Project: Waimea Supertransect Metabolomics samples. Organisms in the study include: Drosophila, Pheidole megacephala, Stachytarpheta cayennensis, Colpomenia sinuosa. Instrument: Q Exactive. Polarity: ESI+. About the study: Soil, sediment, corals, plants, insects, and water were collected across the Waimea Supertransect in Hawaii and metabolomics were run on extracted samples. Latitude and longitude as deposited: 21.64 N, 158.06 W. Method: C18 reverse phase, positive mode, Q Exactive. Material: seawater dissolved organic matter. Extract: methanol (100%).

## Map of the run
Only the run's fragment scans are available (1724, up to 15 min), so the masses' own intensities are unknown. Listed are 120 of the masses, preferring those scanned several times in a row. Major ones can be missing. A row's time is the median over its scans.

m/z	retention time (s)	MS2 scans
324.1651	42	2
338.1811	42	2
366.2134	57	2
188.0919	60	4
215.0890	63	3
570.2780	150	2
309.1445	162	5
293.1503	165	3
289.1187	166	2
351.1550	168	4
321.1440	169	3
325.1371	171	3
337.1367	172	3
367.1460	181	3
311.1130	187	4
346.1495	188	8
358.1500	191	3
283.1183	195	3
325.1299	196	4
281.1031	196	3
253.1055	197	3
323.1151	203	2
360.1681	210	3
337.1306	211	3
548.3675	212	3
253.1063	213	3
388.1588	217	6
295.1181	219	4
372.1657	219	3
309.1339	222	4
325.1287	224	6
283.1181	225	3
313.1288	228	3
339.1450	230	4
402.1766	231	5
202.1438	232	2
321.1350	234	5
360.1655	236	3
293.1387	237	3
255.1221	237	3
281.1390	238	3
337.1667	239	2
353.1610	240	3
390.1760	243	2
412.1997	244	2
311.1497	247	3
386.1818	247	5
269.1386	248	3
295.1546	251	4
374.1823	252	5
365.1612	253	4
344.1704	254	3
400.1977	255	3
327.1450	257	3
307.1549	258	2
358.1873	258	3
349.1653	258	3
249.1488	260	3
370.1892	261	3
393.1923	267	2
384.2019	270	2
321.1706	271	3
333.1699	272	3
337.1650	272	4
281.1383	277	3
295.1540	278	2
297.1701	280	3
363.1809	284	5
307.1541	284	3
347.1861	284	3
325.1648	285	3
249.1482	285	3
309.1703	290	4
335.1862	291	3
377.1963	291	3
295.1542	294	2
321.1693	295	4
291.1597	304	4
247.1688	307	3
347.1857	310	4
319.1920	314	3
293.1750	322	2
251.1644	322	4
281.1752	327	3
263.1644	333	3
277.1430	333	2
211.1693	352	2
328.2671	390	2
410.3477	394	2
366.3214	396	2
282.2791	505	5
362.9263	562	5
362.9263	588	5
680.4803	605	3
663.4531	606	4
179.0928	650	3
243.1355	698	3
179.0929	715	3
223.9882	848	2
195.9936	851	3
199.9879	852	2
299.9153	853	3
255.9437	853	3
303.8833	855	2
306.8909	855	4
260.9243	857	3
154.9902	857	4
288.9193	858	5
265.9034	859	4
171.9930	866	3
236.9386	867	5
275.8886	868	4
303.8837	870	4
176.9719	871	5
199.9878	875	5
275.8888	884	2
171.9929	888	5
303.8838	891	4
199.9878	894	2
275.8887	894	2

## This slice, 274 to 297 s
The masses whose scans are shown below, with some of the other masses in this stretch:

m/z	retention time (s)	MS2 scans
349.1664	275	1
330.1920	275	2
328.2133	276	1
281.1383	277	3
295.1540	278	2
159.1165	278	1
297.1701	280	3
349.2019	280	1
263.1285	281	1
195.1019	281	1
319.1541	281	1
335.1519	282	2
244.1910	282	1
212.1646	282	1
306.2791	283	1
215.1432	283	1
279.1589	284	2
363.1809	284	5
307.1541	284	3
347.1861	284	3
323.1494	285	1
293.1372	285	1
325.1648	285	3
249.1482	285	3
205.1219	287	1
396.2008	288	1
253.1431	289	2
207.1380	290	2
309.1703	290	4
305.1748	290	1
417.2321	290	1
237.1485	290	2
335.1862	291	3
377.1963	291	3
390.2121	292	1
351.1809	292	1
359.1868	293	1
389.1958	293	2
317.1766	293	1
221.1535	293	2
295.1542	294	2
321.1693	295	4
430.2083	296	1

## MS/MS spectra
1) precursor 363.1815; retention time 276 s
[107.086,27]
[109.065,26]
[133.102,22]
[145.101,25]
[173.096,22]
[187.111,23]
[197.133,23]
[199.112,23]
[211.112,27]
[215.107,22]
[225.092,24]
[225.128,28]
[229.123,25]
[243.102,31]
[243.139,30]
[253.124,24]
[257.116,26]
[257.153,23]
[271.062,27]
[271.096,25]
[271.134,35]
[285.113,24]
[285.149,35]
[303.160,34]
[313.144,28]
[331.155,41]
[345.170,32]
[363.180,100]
Ion C20H27O6+, likely [M+H]+ of C20H26O6; structure open.
Peak assignments: 363.180 C20H27O6+ (precursor); 345.170 C20H25O5+ (loss of H2O); 331.155 C19H23O5+ (loss of CH4O); 313.144 C19H21O4+; 303.160 C18H23O4+ (loss of C2H4O2); 285.149 C18H21O3+ (loss of C2H6O3); 285.113 C17H17O4+; 271.134 C17H19O3+ (loss of C3H8O3); 257.153 C17H21O2+ (loss of C3H6O4); 253.124 C17H17O2+; 243.139 C16H19O2+ (loss of C4H8O4); 243.102 C15H15O3+ (loss of C5H12O3); 229.123 C15H17O2+ (loss of C5H10O4); 225.128 C16H17O+ (loss of C4H10O5); 215.107 C14H15O2+ (loss of C6H12O4); 211.112 C15H15O+ (loss of C5H12O5); 199.112 C14H15O+ (loss of C6H12O5); 197.133 C15H17+ (loss of C5H10O6); 187.111 C13H15O+ (loss of C7H12O5); 173.096 C12H13O+ (loss of C8H14O5); 145.101 C11H13+; 133.102 C10H13+; 109.065 C7H9O+; 107.086 C8H11+

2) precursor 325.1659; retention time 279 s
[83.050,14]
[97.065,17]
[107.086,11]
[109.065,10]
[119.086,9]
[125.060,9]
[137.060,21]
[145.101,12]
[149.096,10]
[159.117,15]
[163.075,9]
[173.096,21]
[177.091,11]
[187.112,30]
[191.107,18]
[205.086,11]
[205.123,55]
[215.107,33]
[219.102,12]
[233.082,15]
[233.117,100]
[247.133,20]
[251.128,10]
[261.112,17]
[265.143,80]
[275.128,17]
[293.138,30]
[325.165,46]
Ion C17H25O6+, likely [M+H]+ of C17H24O6; structure open.
Peak assignments: 325.165 C17H25O6+ (precursor); 293.138 C16H21O5+ (loss of CH4O); 275.128 C16H19O4+; 265.143 C15H21O4+ (loss of C2H4O2); 261.112 C15H17O4+; 251.128 C14H19O4+ (loss of C3H6O2); 247.133 C15H19O3+ (loss of C2H6O3); 233.117 C14H17O3+ (loss of C3H8O3); 219.102 C13H15O3+ (loss of C4H10O3); 215.107 C14H15O2+; 205.123 C13H17O2+ (loss of C4H8O4); 205.086 C12H13O3+ (loss of C5H12O3); 191.107 C12H15O2+ (loss of C5H10O4); 187.112 C13H15O+ (loss of C4H10O5); 177.091 C11H13O2+ (loss of C6H12O4); 173.096 C12H13O+ (loss of C5H12O5); 163.075 C10H11O2+ (loss of C7H14O4); 159.117 C12H15+ (loss of C5H10O6); 149.096 C10H13O+ (loss of C7H12O5); 145.101 C11H13+ (loss of C6H12O6); 137.060 C8H9O2+ (loss of C9H16O4); 125.060 C7H9O2+; 119.086 C9H11+; 109.065 C7H9O+; 107.086 C8H11+; 97.065 C6H9O+; 83.050 C5H7O+

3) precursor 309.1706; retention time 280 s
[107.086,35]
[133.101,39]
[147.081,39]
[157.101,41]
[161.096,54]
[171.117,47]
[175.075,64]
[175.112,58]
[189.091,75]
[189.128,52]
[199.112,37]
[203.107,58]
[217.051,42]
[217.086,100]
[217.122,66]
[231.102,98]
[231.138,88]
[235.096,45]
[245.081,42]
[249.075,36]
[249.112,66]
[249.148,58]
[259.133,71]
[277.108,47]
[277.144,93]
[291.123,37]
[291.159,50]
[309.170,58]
Ion formula C17H25O5+; adduct and structure open.
Peak assignments: 309.170 C17H25O5+ (precursor); 291.159 C17H23O4+ (loss of H2O); 277.144 C16H21O4+ (loss of CH4O); 259.133 C16H19O3+; 249.148 C15H21O3+ (loss of C2H4O2); 249.112 C14H17O4+ (loss of C3H8O); 235.096 C13H15O4+ (loss of C4H10O); 231.138 C15H19O2+ (loss of C2H6O3); 231.102 C14H15O3+; 203.107 C13H15O2+ (loss of C4H10O3); 199.112 C14H15O+; 189.128 C13H17O+ (loss of C4H8O4); 189.091 C12H13O2+ (loss of C5H12O3); 175.112 C12H15O+ (loss of C5H10O4); 175.075 C11H11O2+ (loss of C6H14O3); 171.117 C13H15+ (loss of C4H10O5); 161.096 C11H13O+ (loss of C6H12O4); 157.101 C12H13+ (loss of C5H12O5); 147.081 C10H11O+ (loss of C7H14O4); 133.101 C10H13+ (loss of C7H12O5); 107.086 C8H11+

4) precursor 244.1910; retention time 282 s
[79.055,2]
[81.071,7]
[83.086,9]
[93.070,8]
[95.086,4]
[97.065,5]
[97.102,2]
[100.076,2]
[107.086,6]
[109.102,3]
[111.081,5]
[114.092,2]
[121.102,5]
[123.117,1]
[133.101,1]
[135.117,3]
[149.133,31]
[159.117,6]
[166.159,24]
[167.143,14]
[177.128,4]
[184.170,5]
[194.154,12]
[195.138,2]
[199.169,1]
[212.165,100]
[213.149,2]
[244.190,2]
Ion C13H26NO3+, likely [M+H]+ of C13H25NO3; structure open. Class: Fatty Acyls.
Peak assignments: 244.190 C13H26NO3+ (precursor); 212.165 C12H22NO2+ (loss of CH4O); 194.154 C12H20NO+; 184.170 C11H22NO+ (loss of C2H4O2); 177.128 C12H17O+; 167.143 C11H19O+ (loss of C2H7NO2); 166.159 C11H20N+ (loss of C2H6O3); 159.117 C12H15+; 149.133 C11H17+; 121.102 C9H13+; 111.081 C7H11O+ (loss of C6H15NO2); 107.086 C8H11+; 97.065 C6H9O+ (loss of C7H17NO2); 95.086 C7H11+ (loss of C6H15NO3); 93.070 C7H9+; 83.086 C6H11+ (loss of C7H15NO3); 81.071 C6H9+ (loss of C7H17NO3)

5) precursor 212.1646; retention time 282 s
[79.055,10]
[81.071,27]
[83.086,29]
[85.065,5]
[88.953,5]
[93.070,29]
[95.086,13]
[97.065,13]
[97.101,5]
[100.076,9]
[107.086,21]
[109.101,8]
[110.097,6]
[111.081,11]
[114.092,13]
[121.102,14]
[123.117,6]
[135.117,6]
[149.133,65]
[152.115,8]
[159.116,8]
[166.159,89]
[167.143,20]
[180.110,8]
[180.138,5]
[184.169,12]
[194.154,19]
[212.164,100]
Ion formula C12H22NO2+; adduct and structure open.
Peak assignments: 212.164 C12H22NO2+ (precursor); 194.154 C12H20NO+ (loss of H2O); 184.169 C11H22NO+ (loss of CO); 167.143 C11H19O+ (loss of CH3NO); 166.159 C11H20N+ (loss of CH2O2); 149.133 C11H17+ (loss of CH5NO2); 135.117 C10H15+ (loss of C2H7NO2); 123.117 C9H15+ (loss of C3H7NO2); 121.102 C9H13+ (loss of C3H9NO2); 114.092 C6H12NO+ (loss of C6H10O); 111.081 C7H11O+ (loss of C5H11NO); 110.097 C7H12N+ (loss of C5H10O2); 109.101 C8H13+ (loss of C4H9NO2); 107.086 C8H11+ (loss of C4H11NO2); 100.076 C5H10NO+ (loss of C7H12O); 97.101 C7H13+ (loss of C5H9NO2); 97.065 C6H9O+ (loss of C6H13NO); 95.086 C7H11+ (loss of C5H11NO2); 93.070 C7H9+ (loss of C5H13NO2); 85.065 C5H9O+ (loss of C7H13NO); 83.086 C6H11+ (loss of C6H11NO2); 81.071 C6H9+ (loss of C6H13NO2); 79.055 C6H7+ (loss of C6H15NO2)

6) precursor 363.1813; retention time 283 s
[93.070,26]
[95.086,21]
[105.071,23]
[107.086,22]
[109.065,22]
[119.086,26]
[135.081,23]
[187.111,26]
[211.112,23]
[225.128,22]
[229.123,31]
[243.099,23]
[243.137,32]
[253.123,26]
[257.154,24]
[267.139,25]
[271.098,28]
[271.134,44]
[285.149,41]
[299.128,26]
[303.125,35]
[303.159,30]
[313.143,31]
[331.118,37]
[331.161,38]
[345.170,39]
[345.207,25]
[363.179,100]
Ion C20H27O6+, likely [M+H]+ of C20H26O6; structure open. A better scan would help confirm this.
Peak assignments: 363.179 C20H27O6+ (precursor); 345.170 C20H25O5+ (loss of H2O); 313.143 C19H21O4+; 303.159 C18H23O4+ (loss of C2H4O2); 303.125 C17H19O5+ (loss of C3H8O); 299.128 C18H19O4+; 285.149 C18H21O3+ (loss of C2H6O3); 271.134 C17H19O3+ (loss of C3H8O3); 267.139 C18H19O2+; 257.154 C17H21O2+ (loss of C3H6O4); 253.123 C17H17O2+; 229.123 C15H17O2+ (loss of C5H10O4); 225.128 C16H17O+ (loss of C4H10O5); 211.112 C15H15O+ (loss of C5H12O5); 187.111 C13H15O+ (loss of C7H12O5); 135.081 C9H11O+; 119.086 C9H11+; 109.065 C7H9O+; 107.086 C8H11+; 105.071 C8H9+; 95.086 C7H11+; 93.070 C7H9+

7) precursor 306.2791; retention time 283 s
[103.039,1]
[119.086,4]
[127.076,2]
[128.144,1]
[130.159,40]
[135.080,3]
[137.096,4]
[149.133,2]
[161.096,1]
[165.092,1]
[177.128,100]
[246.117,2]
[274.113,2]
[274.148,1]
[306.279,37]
Ion C20H36NO+, likely [M+H]+ of C20H35NO; structure open. Class: Benzene and substituted derivatives.
Peak assignments: 306.279 C20H36NO+ (precursor); 177.128 C12H17O+ (loss of C8H19N); 137.096 C9H13O+ (loss of C11H23N); 130.159 C8H20N+ (loss of C12H16O)
Candidates for C20H35NO [M+H]+, with the chance of each: 0.34 2-tert-butyl-6-[(dibutylamino)methyl]-4-methylphenol, CCCCN(CCCC)Cc1cc(C)cc(C(C)(C)C)c1O; 0.04 2-tert-butyl-4-[(dibutylamino)methyl]-6-methylphenol, CCCCN(CCCC)Cc1cc(C)c(O)c(C(C)(C)C)c1; 0.62 something else

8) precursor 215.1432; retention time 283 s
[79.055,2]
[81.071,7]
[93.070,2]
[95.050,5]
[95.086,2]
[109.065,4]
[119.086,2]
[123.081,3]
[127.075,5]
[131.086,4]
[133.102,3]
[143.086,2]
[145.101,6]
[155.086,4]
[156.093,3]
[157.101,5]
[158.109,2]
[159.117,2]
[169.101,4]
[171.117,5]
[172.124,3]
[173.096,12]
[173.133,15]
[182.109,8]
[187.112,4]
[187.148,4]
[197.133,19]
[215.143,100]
Ion formula C15H19O+; adduct and structure open. Class: Prenol lipids.
Peak assignments: 215.143 C15H19O+ (precursor); 197.133 C15H17+ (loss of H2O); 187.148 C14H19+ (loss of CO); 187.112 C13H15O+ (loss of C2H4); 182.109 C14H14+•; 173.133 C13H17+ (loss of C2H2O); 173.096 C12H13O+ (loss of C3H6); 172.124 C13H16+•; 171.117 C13H15+ (loss of C2H4O); 169.101 C13H13+ (loss of C2H6O); 159.117 C12H15+ (loss of C3H4O); 158.109 C12H14+•; 157.101 C12H13+ (loss of C3H6O); 156.093 C12H12+•; 155.086 C12H11+ (loss of C3H8O); 145.101 C11H13+ (loss of C4H6O); 143.086 C11H11+ (loss of C4H8O); 133.102 C10H13+ (loss of C5H6O); 131.086 C10H11+ (loss of C5H8O); 123.081 C8H11O+ (loss of C7H8); 119.086 C9H11+ (loss of C6H8O); 109.065 C7H9O+ (loss of C8H10); 95.086 C7H11+ (loss of C8H8O); 95.050 C6H7O+ (loss of C9H12); 93.070 C7H9+ (loss of C8H10O); 81.071 C6H9+ (loss of C9H10O); 79.055 C6H7+ (loss of C9H12O)

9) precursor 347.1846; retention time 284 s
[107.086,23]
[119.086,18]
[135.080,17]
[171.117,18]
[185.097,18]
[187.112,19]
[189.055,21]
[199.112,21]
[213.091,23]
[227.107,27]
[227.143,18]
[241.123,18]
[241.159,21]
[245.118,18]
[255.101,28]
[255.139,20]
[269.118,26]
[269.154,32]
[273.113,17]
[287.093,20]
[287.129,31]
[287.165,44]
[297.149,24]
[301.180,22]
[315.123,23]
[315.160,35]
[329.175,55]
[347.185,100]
Ion formula C20H27O5+; adduct and structure open.
Peak assignments: 347.185 C20H27O5+ (precursor); 329.175 C20H25O4+ (loss of H2O); 315.160 C19H23O4+ (loss of CH4O); 301.180 C19H25O3+ (loss of CH2O2); 297.149 C19H21O3+; 287.165 C18H23O3+ (loss of C2H4O2); 287.129 C17H19O4+ (loss of C3H8O); 273.113 C16H17O4+ (loss of C4H10O); 269.154 C18H21O2+ (loss of C2H6O3); 269.118 C17H17O3+; 255.139 C17H19O2+ (loss of C3H8O3); 245.118 C15H17O3+ (loss of C5H10O2); 241.159 C17H21O+ (loss of C3H6O4); 241.123 C16H17O2+ (loss of C4H10O3); 227.143 C16H19O+ (loss of C4H8O4); 227.107 C15H15O2+ (loss of C5H12O3); 213.091 C14H13O2+ (loss of C6H14O3); 199.112 C14H15O+ (loss of C6H12O4); 189.055 C11H9O3+ (loss of C9H18O2); 187.112 C13H15O+ (loss of C7H12O4); 185.097 C13H13O+ (loss of C7H14O4); 171.117 C13H15+ (loss of C7H12O5); 135.080 C9H11O+; 119.086 C9H11+; 107.086 C8H11+

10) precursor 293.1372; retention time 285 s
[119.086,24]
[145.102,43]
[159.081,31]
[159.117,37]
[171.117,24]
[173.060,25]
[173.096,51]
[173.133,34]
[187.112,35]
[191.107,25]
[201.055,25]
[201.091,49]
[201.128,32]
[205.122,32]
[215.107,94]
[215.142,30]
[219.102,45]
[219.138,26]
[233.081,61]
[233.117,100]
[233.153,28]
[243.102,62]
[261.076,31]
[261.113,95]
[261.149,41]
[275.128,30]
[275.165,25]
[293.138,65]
Ion formula C16H21O5+; adduct and structure open.
Peak assignments: 293.138 C16H21O5+ (precursor); 275.128 C16H19O4+ (loss of H2O); 261.113 C15H17O4+ (loss of CH4O); 243.102 C15H15O3+; 233.117 C14H17O3+ (loss of C2H4O2); 233.081 C13H13O4+ (loss of C3H8O); 219.138 C14H19O2+ (loss of C2H2O3); 219.102 C13H15O3+ (loss of C3H6O2); 215.107 C14H15O2+ (loss of C2H6O3); 205.122 C13H17O2+ (loss of C3H4O3); 201.128 C14H17O+ (loss of C2H4O4); 201.091 C13H13O2+ (loss of C3H8O3); 191.107 C12H15O2+ (loss of C4H6O3); 187.112 C13H15O+ (loss of C3H6O4); 173.133 C13H17+ (loss of C3H4O5); 173.096 C12H13O+ (loss of C4H8O4); 173.060 C11H9O2+ (loss of C5H12O3); 171.117 C13H15+ (loss of C3H6O5); 159.117 C12H15+ (loss of C4H6O5); 159.081 C11H11O+ (loss of C5H10O4); 145.102 C11H13+ (loss of C5H8O5); 119.086 C9H11+ (loss of C7H10O5)

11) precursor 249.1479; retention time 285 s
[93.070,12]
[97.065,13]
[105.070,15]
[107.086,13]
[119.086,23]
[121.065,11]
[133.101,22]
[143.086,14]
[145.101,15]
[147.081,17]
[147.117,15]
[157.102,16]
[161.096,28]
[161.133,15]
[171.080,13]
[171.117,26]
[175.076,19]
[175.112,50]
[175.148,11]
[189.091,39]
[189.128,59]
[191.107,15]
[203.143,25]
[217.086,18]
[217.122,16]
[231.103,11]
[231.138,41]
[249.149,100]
Ion formula C15H21O3+; adduct and structure open.
Peak assignments: 249.149 C15H21O3+ (precursor); 231.138 C15H19O2+ (loss of H2O); 217.122 C14H17O2+ (loss of CH4O); 203.143 C14H19O+ (loss of CH2O2); 191.107 C12H15O2+ (loss of C3H6O); 189.128 C13H17O+ (loss of C2H4O2); 189.091 C12H13O2+ (loss of C3H8O); 175.148 C13H19+ (loss of C2H2O3); 175.112 C12H15O+ (loss of C3H6O2); 175.076 C11H11O2+ (loss of C4H10O); 171.117 C13H15+ (loss of C2H6O3); 171.080 C12H11O+; 161.133 C12H17+ (loss of C3H4O3); 161.096 C11H13O+ (loss of C4H8O2); 157.102 C12H13+ (loss of C3H8O3); 147.117 C11H15+ (loss of C4H6O3); 147.081 C10H11O+ (loss of C5H10O2); 145.101 C11H13+ (loss of C4H8O3); 143.086 C11H11+ (loss of C4H10O3); 133.101 C10H13+ (loss of C5H8O3); 121.065 C8H9O+ (loss of C7H12O2); 119.086 C9H11+ (loss of C6H10O3); 107.086 C8H11+ (loss of C7H10O3); 105.070 C8H9+ (loss of C7H12O3); 97.065 C6H9O+ (loss of C9H12O2); 93.070 C7H9+ (loss of C8H12O3)

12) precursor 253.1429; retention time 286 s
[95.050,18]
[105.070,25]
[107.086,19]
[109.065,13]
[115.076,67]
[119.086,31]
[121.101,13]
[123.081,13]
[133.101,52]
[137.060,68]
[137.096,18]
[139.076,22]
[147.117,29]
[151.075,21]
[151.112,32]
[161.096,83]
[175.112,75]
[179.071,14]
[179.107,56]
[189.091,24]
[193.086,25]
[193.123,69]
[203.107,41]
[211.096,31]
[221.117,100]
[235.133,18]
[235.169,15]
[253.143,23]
Ion C14H21O4+, likely [M+H]+ of C14H20O4; structure open.
Peak assignments: 253.143 C14H21O4+ (precursor); 235.133 C14H19O3+ (loss of H2O); 221.117 C13H17O3+ (loss of CH4O); 211.096 C11H15O4+ (loss of C3H6); 203.107 C13H15O2+; 193.123 C12H17O2+ (loss of C2H4O2); 193.086 C11H13O3+ (loss of C3H8O); 189.091 C12H13O2+; 179.107 C11H15O2+ (loss of C3H6O2); 179.071 C10H11O3+ (loss of C4H10O); 175.112 C12H15O+ (loss of C2H6O3); 161.096 C11H13O+ (loss of C3H8O3); 151.112 C10H15O+ (loss of C4H6O3); 151.075 C9H11O2+ (loss of C5H10O2); 147.117 C11H15+ (loss of C3H6O4); 139.076 C8H11O2+ (loss of C6H10O2); 137.096 C9H13O+ (loss of C5H8O3); 137.060 C8H9O2+ (loss of C6H12O2); 133.101 C10H13+ (loss of C4H8O4); 123.081 C8H11O+ (loss of C6H10O3); 121.101 C9H13+ (loss of C5H8O4); 119.086 C9H11+ (loss of C5H10O4); 115.076 C6H11O2+ (loss of C8H10O2); 109.065 C7H9O+ (loss of C7H12O3); 107.086 C8H11+ (loss of C6H10O4); 105.070 C8H9+ (loss of C6H12O4); 95.050 C6H7O+ (loss of C8H14O3)

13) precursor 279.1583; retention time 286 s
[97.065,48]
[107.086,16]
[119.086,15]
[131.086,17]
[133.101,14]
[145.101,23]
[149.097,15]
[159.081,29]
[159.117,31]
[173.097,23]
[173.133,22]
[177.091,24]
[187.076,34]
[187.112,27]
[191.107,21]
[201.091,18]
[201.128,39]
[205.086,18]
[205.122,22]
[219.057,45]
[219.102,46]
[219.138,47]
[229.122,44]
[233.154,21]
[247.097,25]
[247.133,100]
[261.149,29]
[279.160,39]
Ion formula C16H23O4+; adduct and structure open.
Peak assignments: 279.160 C16H23O4+ (precursor); 261.149 C16H21O3+ (loss of H2O); 247.133 C15H19O3+ (loss of CH4O); 233.154 C15H21O2+ (loss of CH2O2); 229.122 C15H17O2+; 219.138 C14H19O2+ (loss of C2H4O2); 219.102 C13H15O3+ (loss of C3H8O); 205.122 C13H17O2+ (loss of C3H6O2); 205.086 C12H13O3+ (loss of C4H10O); 201.128 C14H17O+ (loss of C2H6O3); 201.091 C13H13O2+; 191.107 C12H15O2+ (loss of C4H8O2); 187.112 C13H15O+ (loss of C3H8O3); 177.091 C11H13O2+ (loss of C5H10O2); 173.133 C13H17+ (loss of C3H6O4); 173.097 C12H13O+ (loss of C4H10O3); 159.117 C12H15+ (loss of C4H8O4); 159.081 C11H11O+ (loss of C5H12O3); 149.097 C10H13O+ (loss of C6H10O3); 145.101 C11H13+ (loss of C5H10O4); 133.101 C10H13+ (loss of C6H10O4); 131.086 C10H11+ (loss of C6H12O4); 119.086 C9H11+ (loss of C7H12O4); 107.086 C8H11+ (loss of C8H12O4); 97.065 C6H9O+ (loss of C10H14O3)

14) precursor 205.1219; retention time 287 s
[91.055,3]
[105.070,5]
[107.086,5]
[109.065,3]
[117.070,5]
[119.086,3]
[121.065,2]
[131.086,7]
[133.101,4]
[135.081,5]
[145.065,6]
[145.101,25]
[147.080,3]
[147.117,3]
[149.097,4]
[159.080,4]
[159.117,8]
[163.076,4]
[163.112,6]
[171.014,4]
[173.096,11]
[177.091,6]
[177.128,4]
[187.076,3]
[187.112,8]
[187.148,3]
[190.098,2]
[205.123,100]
Ion formula C13H17O2+; adduct and structure open.
Peak assignments: 205.123 C13H17O2+ (precursor); 187.112 C13H15O+ (loss of H2O); 177.128 C12H17O+ (loss of CO); 177.091 C11H13O2+ (loss of C2H4); 173.096 C12H13O+ (loss of CH4O); 163.112 C11H15O+ (loss of C2H2O); 163.076 C10H11O2+ (loss of C3H6); 159.117 C12H15+ (loss of CH2O2); 159.080 C11H11O+ (loss of C2H6O); 149.097 C10H13O+ (loss of C3H4O); 147.117 C11H15+ (loss of C2H2O2); 147.080 C10H11O+ (loss of C3H6O); 145.101 C11H13+ (loss of C2H4O2); 145.065 C10H9O+ (loss of C3H8O); 135.081 C9H11O+ (loss of C4H6O); 133.101 C10H13+ (loss of C3H4O2); 131.086 C10H11+ (loss of C3H6O2); 121.065 C8H9O+ (loss of C5H8O); 119.086 C9H11+ (loss of C4H6O2); 117.070 C9H9+ (loss of C4H8O2); 109.065 C7H9O+ (loss of C6H8O); 107.086 C8H11+ (loss of C5H6O2); 105.070 C8H9+ (loss of C5H8O2); 91.055 C7H7+ (loss of C6H10O2)

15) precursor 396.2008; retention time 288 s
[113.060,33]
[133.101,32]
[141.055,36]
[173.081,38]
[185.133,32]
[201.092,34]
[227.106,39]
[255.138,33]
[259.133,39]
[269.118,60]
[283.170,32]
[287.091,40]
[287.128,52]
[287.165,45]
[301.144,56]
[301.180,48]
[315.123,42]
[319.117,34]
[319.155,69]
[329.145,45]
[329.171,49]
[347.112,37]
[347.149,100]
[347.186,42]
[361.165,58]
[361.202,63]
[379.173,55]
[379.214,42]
Ion formula C20H30NO7+; adduct and structure open.
Peak assignments: 361.165 C20H25O6+ (loss of H2O + NH3); 347.149 C19H23O6+; 319.155 C18H23O5+ (loss of C2H7NO2); 319.117 C17H19O6+; 315.123 C18H19O5+; 301.180 C19H25O3+ (loss of CH5NO4); 301.144 C18H21O4+; 287.165 C18H23O3+ (loss of C2H7NO4); 287.128 C17H19O4+; 283.170 C19H23O2+; 269.118 C17H17O3+; 259.133 C16H19O3+ (loss of C4H11NO4); 255.138 C17H19O2+; 201.092 C13H13O2+ (loss of C7H17NO5); 185.133 C14H17+; 173.081 C8H13O4+; 141.055 C7H9O3+; 133.101 C10H13+; 113.060 C6H9O2+

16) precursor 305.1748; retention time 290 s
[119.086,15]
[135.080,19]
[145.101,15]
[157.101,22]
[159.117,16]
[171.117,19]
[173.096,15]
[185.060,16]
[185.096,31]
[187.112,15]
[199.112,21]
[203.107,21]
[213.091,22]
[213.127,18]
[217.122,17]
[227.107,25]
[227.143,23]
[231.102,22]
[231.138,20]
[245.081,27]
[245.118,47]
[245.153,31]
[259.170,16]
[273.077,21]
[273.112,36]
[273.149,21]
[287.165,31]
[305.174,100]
Ion formula C18H25O4+; adduct and structure open.
Peak assignments: 305.174 C18H25O4+ (precursor); 287.165 C18H23O3+ (loss of H2O); 273.149 C17H21O3+ (loss of CH4O); 259.170 C17H23O2+ (loss of CH2O2); 245.153 C16H21O2+ (loss of C2H4O2); 245.118 C15H17O3+ (loss of C3H8O); 231.138 C15H19O2+ (loss of C3H6O2); 231.102 C14H15O3+ (loss of C4H10O); 227.143 C16H19O+ (loss of C2H6O3); 227.107 C15H15O2+; 213.127 C15H17O+ (loss of C3H8O3); 203.107 C13H15O2+ (loss of C5H10O2); 199.112 C14H15O+ (loss of C4H10O3); 187.112 C13H15O+ (loss of C5H10O3); 185.096 C13H13O+ (loss of C5H12O3); 173.096 C12H13O+ (loss of C6H12O3); 171.117 C13H15+ (loss of C5H10O4); 159.117 C12H15+ (loss of C6H10O4); 157.101 C12H13+ (loss of C6H12O4); 145.101 C11H13+ (loss of C7H12O4); 135.080 C9H11O+ (loss of C9H14O3); 119.086 C9H11+ (loss of C9H14O4)

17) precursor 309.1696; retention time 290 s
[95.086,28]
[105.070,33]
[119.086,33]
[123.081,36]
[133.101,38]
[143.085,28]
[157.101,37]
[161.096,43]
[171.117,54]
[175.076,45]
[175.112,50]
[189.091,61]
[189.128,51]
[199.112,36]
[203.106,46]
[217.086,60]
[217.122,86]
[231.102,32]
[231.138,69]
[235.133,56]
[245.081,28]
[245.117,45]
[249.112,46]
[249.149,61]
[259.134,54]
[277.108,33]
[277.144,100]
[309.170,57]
Ion formula C17H25O5+; adduct and structure open.
Peak assignments: 309.170 C17H25O5+ (precursor); 277.144 C16H21O4+ (loss of CH4O); 259.134 C16H19O3+; 249.149 C15H21O3+ (loss of C2H4O2); 249.112 C14H17O4+ (loss of C3H8O); 245.117 C15H17O3+; 235.133 C14H19O3+ (loss of C3H6O2); 231.138 C15H19O2+ (loss of C2H6O3); 231.102 C14H15O3+; 217.122 C14H17O2+ (loss of C3H8O3); 203.106 C13H15O2+ (loss of C4H10O3); 199.112 C14H15O+; 189.128 C13H17O+ (loss of C4H8O4); 189.091 C12H13O2+ (loss of C5H12O3); 175.112 C12H15O+ (loss of C5H10O4); 175.076 C11H11O2+ (loss of C6H14O3); 171.117 C13H15+ (loss of C4H10O5); 161.096 C11H13O+ (loss of C6H12O4); 157.101 C12H13+ (loss of C5H12O5); 143.085 C11H11+ (loss of C6H14O5); 133.101 C10H13+ (loss of C7H12O5); 123.081 C8H11O+ (loss of C9H14O4); 119.086 C9H11+ (loss of C8H14O5); 105.070 C8H9+; 95.086 C7H11+

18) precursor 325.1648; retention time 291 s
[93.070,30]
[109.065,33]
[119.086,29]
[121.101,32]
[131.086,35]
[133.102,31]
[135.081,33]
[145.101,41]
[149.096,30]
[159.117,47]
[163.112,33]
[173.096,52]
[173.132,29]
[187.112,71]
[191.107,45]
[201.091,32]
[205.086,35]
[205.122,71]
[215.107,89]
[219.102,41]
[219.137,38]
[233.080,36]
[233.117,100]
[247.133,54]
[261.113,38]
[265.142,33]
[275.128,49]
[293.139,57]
Ion C17H25O6+, likely [M+H]+ of C17H24O6; structure open.
Peak assignments: 293.139 C16H21O5+ (loss of CH4O); 275.128 C16H19O4+; 261.113 C15H17O4+; 247.133 C15H19O3+ (loss of C2H6O3); 233.117 C14H17O3+ (loss of C3H8O3); 219.102 C13H15O3+ (loss of C4H10O3); 215.107 C14H15O2+; 205.122 C13H17O2+ (loss of C4H8O4); 205.086 C12H13O3+ (loss of C5H12O3); 191.107 C12H15O2+ (loss of C5H10O4); 187.112 C13H15O+ (loss of C4H10O5); 173.132 C13H17+ (loss of C4H8O6); 173.096 C12H13O+ (loss of C5H12O5); 163.112 C11H15O+ (loss of C6H10O5); 159.117 C12H15+ (loss of C5H10O6); 149.096 C10H13O+ (loss of C7H12O5); 145.101 C11H13+ (loss of C6H12O6); 135.081 C9H11O+ (loss of C8H14O5); 133.102 C10H13+ (loss of C7H12O6); 131.086 C10H11+ (loss of C7H14O6); 121.101 C9H13+; 119.086 C9H11+; 109.065 C7H9O+; 93.070 C7H9+

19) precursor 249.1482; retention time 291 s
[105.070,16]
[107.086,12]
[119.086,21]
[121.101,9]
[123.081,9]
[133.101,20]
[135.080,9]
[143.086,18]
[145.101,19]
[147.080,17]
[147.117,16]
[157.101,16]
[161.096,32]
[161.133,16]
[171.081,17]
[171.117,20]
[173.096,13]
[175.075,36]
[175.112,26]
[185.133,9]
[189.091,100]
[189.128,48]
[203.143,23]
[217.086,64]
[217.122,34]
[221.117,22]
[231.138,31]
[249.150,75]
Ion C15H21O3+, likely [M+H]+ of C15H20O3; structure open.
Peak assignments: 249.150 C15H21O3+ (precursor); 231.138 C15H19O2+ (loss of H2O); 221.117 C13H17O3+ (loss of C2H4); 203.143 C14H19O+ (loss of CH2O2); 189.128 C13H17O+ (loss of C2H4O2); 189.091 C12H13O2+ (loss of C3H8O); 185.133 C14H17+ (loss of CH2O2 + H2O); 175.112 C12H15O+ (loss of C3H6O2); 175.075 C11H11O2+ (loss of C4H10O); 173.096 C12H13O+ (loss of C3H8O2); 171.117 C13H15+ (loss of C2H6O3); 171.081 C12H11O+; 161.133 C12H17+ (loss of C3H4O3); 161.096 C11H13O+ (loss of C4H8O2); 157.101 C12H13+ (loss of C3H8O3); 147.117 C11H15+ (loss of C4H6O3); 147.080 C10H11O+ (loss of C5H10O2); 145.101 C11H13+ (loss of C4H8O3); 143.086 C11H11+ (loss of C4H10O3); 135.080 C9H11O+ (loss of C6H10O2); 133.101 C10H13+ (loss of C5H8O3); 123.081 C8H11O+ (loss of C7H10O2); 121.101 C9H13+ (loss of C6H8O3); 119.086 C9H11+ (loss of C6H10O3); 107.086 C8H11+ (loss of C7H10O3); 105.070 C8H9+ (loss of C7H12O3)

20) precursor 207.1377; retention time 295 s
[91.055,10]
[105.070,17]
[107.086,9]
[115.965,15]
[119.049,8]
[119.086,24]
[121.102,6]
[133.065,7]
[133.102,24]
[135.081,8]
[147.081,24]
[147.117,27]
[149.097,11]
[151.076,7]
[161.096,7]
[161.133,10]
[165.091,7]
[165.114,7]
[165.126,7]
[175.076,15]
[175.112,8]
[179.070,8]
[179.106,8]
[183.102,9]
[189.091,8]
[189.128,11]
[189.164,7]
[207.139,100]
Ion formula C13H19O2+; adduct and structure open.
Peak assignments: 207.139 C13H19O2+ (precursor); 189.128 C13H17O+ (loss of H2O); 179.106 C11H15O2+ (loss of C2H4); 175.112 C12H15O+ (loss of CH4O); 165.091 C10H13O2+ (loss of C3H6); 161.133 C12H17+ (loss of CH2O2); 161.096 C11H13O+ (loss of C2H6O); 151.076 C9H11O2+ (loss of C4H8); 149.097 C10H13O+ (loss of C3H6O); 147.117 C11H15+ (loss of C2H4O2); 147.081 C10H11O+ (loss of C3H8O); 135.081 C9H11O+ (loss of C4H8O); 133.102 C10H13+ (loss of C3H6O2); 133.065 C9H9O+ (loss of C4H10O); 121.102 C9H13+ (loss of C4H6O2); 119.086 C9H11+ (loss of C4H8O2); 119.049 C8H7O+ (loss of C5H12O); 107.086 C8H11+ (loss of C5H8O2); 105.070 C8H9+ (loss of C5H10O2); 91.055 C7H7+ (loss of C6H12O2)

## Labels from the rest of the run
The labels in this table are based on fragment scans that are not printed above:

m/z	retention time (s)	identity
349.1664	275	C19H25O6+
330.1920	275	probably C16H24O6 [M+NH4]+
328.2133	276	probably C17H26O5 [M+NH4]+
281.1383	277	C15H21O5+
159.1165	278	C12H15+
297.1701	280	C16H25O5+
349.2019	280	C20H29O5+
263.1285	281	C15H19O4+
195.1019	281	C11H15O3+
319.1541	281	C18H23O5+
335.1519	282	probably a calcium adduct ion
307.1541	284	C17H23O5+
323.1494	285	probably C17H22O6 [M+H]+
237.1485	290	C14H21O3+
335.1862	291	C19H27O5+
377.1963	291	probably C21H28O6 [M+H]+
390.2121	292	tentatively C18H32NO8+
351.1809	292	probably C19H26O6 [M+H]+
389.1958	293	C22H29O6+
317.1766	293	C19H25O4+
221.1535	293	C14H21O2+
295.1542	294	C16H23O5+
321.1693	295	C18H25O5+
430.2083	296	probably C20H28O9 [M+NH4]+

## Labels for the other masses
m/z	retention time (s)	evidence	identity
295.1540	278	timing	probably [M+H-H2O]+ of the molecule that gives 330.1920 (C16H24O6)
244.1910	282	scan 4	probably C13H25NO3 [M+H]+
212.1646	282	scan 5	C12H22NO2+
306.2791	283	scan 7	probably C20H35NO [M+H]+
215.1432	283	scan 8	C15H19O+
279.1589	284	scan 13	C16H23O4+
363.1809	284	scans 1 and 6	probably C20H26O6 [M+H]+
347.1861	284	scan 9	C20H27O5+
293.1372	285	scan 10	C16H21O5+
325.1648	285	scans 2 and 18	probably C17H24O6 [M+H]+
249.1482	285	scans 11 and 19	probably C15H20O3 [M+H]+
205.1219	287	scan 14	C13H17O2+
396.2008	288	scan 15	C20H30NO7+
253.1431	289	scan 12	probably C14H20O4 [M+H]+
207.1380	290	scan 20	C13H19O2+
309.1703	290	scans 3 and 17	C17H25O5+
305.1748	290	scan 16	C18H25O4+
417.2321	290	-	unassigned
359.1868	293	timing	probably [M+H-H2O]+ of the molecule that gives 377.1963 (C21H28O6)

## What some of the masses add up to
- At 275 s, 2 masses probably come from one molecule, C16H24O6: 330.1920 [M+NH4]+ and 295.1540 [M+H-H2O]+.
- At 291 s, 2 masses probably come from one molecule, C21H28O6: 377.1963 [M+H]+ and 359.1868 [M+H-H2O]+.